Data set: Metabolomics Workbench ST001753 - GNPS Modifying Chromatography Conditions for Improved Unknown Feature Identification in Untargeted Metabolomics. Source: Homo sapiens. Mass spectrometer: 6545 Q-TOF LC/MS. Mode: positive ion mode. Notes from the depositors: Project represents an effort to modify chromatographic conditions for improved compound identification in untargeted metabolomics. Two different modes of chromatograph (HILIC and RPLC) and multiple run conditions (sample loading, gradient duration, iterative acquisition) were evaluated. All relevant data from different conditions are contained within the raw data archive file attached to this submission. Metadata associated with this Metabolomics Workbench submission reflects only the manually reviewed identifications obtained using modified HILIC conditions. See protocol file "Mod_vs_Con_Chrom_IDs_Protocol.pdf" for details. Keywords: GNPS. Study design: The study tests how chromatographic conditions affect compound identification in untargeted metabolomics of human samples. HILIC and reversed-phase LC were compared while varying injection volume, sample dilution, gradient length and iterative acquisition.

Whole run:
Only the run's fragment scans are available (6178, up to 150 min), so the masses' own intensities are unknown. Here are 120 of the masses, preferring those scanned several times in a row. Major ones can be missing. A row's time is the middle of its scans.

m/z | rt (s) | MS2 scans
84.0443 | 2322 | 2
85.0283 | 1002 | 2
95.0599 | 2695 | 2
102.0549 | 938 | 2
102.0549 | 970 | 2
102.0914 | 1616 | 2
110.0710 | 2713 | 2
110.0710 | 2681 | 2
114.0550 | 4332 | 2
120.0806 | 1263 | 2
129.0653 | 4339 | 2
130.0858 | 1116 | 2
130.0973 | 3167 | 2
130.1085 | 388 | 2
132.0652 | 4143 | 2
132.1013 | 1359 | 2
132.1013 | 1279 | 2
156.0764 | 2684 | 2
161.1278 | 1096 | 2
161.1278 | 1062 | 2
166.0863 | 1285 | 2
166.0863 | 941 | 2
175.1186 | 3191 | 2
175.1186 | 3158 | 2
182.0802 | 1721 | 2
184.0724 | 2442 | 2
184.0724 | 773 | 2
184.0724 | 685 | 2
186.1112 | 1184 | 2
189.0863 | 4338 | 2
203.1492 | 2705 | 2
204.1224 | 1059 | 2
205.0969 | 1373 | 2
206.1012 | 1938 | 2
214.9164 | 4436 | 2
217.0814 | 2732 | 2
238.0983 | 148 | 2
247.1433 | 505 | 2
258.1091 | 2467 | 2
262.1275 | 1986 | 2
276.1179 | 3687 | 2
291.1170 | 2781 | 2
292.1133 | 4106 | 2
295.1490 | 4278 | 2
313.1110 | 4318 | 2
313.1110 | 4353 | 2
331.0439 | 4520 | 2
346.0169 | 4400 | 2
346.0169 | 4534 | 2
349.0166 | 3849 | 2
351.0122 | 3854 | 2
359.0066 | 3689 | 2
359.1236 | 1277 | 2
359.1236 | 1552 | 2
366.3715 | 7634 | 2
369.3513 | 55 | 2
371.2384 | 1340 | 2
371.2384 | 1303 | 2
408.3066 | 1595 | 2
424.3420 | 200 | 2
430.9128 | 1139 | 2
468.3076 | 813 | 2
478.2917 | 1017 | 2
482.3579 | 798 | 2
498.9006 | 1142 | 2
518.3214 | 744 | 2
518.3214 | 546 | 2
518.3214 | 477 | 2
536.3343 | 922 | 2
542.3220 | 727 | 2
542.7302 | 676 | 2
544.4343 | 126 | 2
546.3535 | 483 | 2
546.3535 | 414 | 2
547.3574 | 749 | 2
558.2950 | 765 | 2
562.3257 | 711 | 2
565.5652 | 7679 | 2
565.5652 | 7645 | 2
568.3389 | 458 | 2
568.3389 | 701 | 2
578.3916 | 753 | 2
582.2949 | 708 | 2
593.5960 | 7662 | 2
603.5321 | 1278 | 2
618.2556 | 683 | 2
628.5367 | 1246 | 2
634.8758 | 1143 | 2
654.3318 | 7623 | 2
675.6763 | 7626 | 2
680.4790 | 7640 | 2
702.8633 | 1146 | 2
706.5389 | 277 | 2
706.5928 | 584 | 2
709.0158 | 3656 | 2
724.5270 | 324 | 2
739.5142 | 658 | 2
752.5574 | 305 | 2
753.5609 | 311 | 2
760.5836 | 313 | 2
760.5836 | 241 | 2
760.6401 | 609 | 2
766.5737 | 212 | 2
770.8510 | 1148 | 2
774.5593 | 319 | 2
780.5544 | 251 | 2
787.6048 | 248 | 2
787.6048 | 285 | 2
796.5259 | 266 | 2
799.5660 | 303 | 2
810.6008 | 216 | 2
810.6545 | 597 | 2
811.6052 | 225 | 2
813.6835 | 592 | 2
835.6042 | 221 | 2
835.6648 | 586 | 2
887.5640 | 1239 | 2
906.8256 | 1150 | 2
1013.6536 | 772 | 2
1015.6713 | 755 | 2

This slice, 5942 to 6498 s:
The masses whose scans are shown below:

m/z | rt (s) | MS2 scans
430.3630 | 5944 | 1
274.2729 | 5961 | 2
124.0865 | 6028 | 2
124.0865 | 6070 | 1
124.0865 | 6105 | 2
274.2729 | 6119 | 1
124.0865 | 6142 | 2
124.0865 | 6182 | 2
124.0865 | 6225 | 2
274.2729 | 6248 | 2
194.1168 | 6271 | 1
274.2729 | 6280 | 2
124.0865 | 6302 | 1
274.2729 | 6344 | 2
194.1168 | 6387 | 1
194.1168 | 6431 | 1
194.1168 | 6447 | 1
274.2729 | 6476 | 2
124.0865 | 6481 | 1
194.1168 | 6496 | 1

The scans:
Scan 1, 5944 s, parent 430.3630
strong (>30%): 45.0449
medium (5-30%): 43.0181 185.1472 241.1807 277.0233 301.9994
Tentative formulas, best first: C23H48N3O4+, score 0.45. Fragments with one fitting formula: 43.0181 C2H3O+.

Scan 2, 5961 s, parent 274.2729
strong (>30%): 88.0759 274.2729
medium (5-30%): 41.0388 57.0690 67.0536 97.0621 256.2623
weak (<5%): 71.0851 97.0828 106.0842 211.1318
Ion formula C16H36NO2+; adduct and structure open.
Assigned peaks: 41.0388 = C3H5+ | 57.0690 = C4H9+ | 67.0536 = C5H7+ | 71.0851 = C5H11+ | 256.2623 = C16H34NO+ (H2O lost) | 274.2729 = precursor

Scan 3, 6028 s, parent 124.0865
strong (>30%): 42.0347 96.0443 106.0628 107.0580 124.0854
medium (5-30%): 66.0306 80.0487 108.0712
Ion C6H10N3+, likely [M+H]+ of C6H9N3; structure open.

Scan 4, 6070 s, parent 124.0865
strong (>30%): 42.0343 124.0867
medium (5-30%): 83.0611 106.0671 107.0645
Ion formula C6H10N3+; adduct and structure open.
Assigned peaks: 42.0343 = C2H4N+ (C4H6N2 lost) | 83.0611 = C4H7N2+ (C2H3N lost) | 124.0867 = precursor

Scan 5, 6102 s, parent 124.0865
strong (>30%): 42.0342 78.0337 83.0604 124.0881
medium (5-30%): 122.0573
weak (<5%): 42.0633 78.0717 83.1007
Ion formula C6H10N3+; adduct and structure open.
Assigned peaks: 42.0342 = C2H4N+ (C4H6N2 lost) | 78.0337 = C5H4N+ (CH6N2 lost) | 83.0604 = C4H7N2+ (C2H3N lost) | 124.0881 = precursor

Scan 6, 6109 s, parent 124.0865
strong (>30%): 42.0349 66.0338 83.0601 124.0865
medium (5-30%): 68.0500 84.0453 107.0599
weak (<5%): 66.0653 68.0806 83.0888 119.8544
Ion formula C6H10N3+; adduct and structure open.
Assigned peaks: 66.0338 = C4H4N+ (C2H6N2 lost) | 68.0500 = C4H6N+ (C2H4N2 lost) | 83.0601 = C4H7N2+ (C2H3N lost) | 107.0599 = C6H7N2+ (NH3 lost) | 124.0865 = precursor

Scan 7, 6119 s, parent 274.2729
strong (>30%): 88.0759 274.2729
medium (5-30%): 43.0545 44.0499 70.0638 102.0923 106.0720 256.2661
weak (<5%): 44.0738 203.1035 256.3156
Ion formula C16H36NO2+; adduct and structure open.
Assigned peaks: 43.0545 = C3H7+ | 44.0499 = C2H6N+ | 88.0759 = C4H10NO+ | 274.2729 = precursor

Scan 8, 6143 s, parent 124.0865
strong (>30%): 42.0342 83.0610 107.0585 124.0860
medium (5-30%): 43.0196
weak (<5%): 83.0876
Ion formula C6H10N3+; adduct and structure open.
Assigned peaks: 42.0342 = C2H4N+ (C4H6N2 lost) | 83.0610 = C4H7N2+ (C2H3N lost) | 124.0860 = precursor

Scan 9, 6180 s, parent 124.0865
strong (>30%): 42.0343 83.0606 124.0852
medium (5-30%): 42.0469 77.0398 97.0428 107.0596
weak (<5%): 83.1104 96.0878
Ion formula C6H10N3+; adduct and structure open.
Assigned peaks: 42.0343 = C2H4N+ (C4H6N2 lost) | 83.0606 = C4H7N2+ (C2H3N lost) | 107.0596 = C6H7N2+ (NH3 lost) | 124.0852 = precursor

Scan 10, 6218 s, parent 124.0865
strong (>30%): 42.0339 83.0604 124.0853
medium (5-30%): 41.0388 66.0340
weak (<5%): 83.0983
Ion formula C6H10N3+; adduct and structure open.
Assigned peaks: 41.0388 = C3H5+ (C3H5N3 lost) | 42.0339 = C2H4N+ (C4H6N2 lost) | 66.0340 = C4H4N+ (C2H6N2 lost) | 83.0604 = C4H7N2+ (C2H3N lost) | 124.0853 = precursor

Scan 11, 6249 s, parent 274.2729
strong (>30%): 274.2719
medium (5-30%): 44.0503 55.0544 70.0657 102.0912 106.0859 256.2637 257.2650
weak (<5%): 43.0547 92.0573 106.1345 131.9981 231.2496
Ion formula C16H36NO2+; adduct and structure open. Class: Fatty Acyls.
Assigned peaks: 43.0547 = C3H7+ | 55.0544 = C4H7+ | 256.2637 = C16H34NO+ (H2O lost) | 274.2719 = precursor

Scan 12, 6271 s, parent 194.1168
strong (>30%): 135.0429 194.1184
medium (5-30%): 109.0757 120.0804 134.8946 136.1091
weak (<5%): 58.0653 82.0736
Ion C11H16NO2+, likely [M+H]+ of C11H15NO2; structure open.
Assigned peaks: 58.0653 = C3H8N+ | 120.0804 = C8H10N+ (C3H6O2 lost) | 135.0429 = C8H7O2+ (C3H9N lost) | 194.1184 = precursor
Structure candidates for C11H15NO2 [M+H]+, most likely first: 0.14 1,3-Benzodioxolylbutanamine, CCC(N)Cc1ccc2c(c1)OCO2 | 0.86 something else

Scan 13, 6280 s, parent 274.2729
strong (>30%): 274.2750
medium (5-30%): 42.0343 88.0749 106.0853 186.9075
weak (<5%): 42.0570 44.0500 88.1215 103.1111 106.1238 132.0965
Ion formula C16H36NO2+; adduct and structure open.
Assigned peaks: 42.0343 = C2H4N+ | 44.0500 = C2H6N+ | 88.0749 = C4H10NO+ | 103.1111 = C6H15O+ | 106.0853 = C4H12NO2+ | 274.2750 = precursor

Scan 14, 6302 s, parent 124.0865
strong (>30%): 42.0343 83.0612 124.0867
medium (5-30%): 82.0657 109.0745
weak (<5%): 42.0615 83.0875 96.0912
Ion formula C6H10N3+; adduct and structure open.
Assigned peaks: 42.0343 = C2H4N+ (C4H6N2 lost) | 82.0657 = C5H8N+ (CH2N2 lost) | 83.0612 = C4H7N2+ (C2H3N lost) | 124.0867 = precursor

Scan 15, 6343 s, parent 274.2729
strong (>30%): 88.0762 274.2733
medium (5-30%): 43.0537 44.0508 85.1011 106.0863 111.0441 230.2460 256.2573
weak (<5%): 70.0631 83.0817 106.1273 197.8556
Ion formula C16H36NO2+; adduct and structure open.
Assigned peaks: 43.0537 = C3H7+ | 85.1011 = C6H13+ | 88.0762 = C4H10NO+ | 106.0863 = C4H12NO2+ | 230.2460 = C14H32NO+ (C2H4O lost) | 274.2733 = precursor

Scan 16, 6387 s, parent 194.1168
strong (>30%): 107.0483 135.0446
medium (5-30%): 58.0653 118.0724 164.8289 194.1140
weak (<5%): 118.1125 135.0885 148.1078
Ion formula C11H16NO2+; adduct and structure open.
Assigned peaks: 58.0653 = C3H8N+ | 107.0483 = C7H7O+ (C4H9NO lost) | 135.0446 = C8H7O2+ (C3H9N lost)

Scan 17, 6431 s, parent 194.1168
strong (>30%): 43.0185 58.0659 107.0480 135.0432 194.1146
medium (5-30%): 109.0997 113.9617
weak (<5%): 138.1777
Ion formula C11H16NO2+; adduct and structure open.
Assigned peaks: 43.0185 = C2H3O+ | 58.0659 = C3H8N+ | 107.0480 = C7H7O+ (C4H9NO lost) | 135.0432 = C8H7O2+ (C3H9N lost)

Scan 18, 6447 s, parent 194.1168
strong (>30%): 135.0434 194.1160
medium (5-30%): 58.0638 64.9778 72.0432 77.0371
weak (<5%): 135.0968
Ion formula C11H16NO2+; adduct and structure open.
Assigned peaks: 135.0434 = C8H7O2+ (C3H9N lost) | 194.1160 = precursor

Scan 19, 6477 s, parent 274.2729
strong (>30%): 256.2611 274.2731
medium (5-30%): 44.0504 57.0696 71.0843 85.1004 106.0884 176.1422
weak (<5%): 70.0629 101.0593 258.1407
Ion C16H36NO2+, likely [M+H]+ of C16H35NO2; structure open.

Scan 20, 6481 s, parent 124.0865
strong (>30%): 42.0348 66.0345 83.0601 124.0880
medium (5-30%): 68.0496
Ion formula C6H10N3+; adduct and structure open.
Assigned peaks: 66.0345 = C4H4N+ (C2H6N2 lost) | 68.0496 = C4H6N+ (C2H4N2 lost) | 83.0601 = C4H7N2+ (C2H3N lost) | 124.0880 = precursor

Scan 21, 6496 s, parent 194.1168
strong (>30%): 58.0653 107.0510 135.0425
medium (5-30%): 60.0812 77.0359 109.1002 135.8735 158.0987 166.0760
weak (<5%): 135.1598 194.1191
Ion formula probably C11H16NO2+. This spectrum alone may not be enough to confirm it. Some main peaks are unassigned, so the spectrum may be mixed.

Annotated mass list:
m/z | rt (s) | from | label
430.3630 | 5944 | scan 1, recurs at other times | unassigned (perhaps background, or a peak's tail)
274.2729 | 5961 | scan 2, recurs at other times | C16H36NO2+ (perhaps background, or a peak's tail)
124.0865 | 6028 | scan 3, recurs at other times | probably C6H9N3 [M+H]+ (perhaps background, or a peak's tail)
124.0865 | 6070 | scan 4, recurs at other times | C6H10N3+ (perhaps background, or a peak's tail)
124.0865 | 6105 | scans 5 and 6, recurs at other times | C6H10N3+ (perhaps background, or a peak's tail)
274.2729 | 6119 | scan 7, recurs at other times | C16H36NO2+ (perhaps background, or a peak's tail)
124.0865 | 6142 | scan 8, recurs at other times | C6H10N3+ (perhaps background, or a peak's tail)
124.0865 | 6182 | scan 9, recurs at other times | C6H10N3+ (perhaps background, or a peak's tail)
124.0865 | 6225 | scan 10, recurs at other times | C6H10N3+ (perhaps background, or a peak's tail)
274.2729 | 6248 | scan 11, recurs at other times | C16H36NO2+ (perhaps background, or a peak's tail)
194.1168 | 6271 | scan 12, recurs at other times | probably C11H15NO2 [M+H]+ (perhaps background, or a peak's tail)
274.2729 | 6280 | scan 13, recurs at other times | C16H36NO2+ (perhaps background, or a peak's tail)
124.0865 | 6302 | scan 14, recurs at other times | C6H10N3+ (perhaps background, or a peak's tail)
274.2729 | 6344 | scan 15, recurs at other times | C16H36NO2+ (perhaps background, or a peak's tail)
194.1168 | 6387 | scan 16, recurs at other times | C11H16NO2+ (perhaps background, or a peak's tail)
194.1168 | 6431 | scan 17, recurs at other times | C11H16NO2+ (perhaps background, or a peak's tail)
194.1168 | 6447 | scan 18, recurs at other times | C11H16NO2+ (perhaps background, or a peak's tail)
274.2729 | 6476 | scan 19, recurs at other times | probably C16H35NO2 [M+H]+ (perhaps background, or a peak's tail)
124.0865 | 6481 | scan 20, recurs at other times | C6H10N3+ (perhaps background, or a peak's tail)
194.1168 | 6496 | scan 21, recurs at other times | tentatively C11H16NO2+ (the spectrum may be mixed) (perhaps background, or a peak's tail)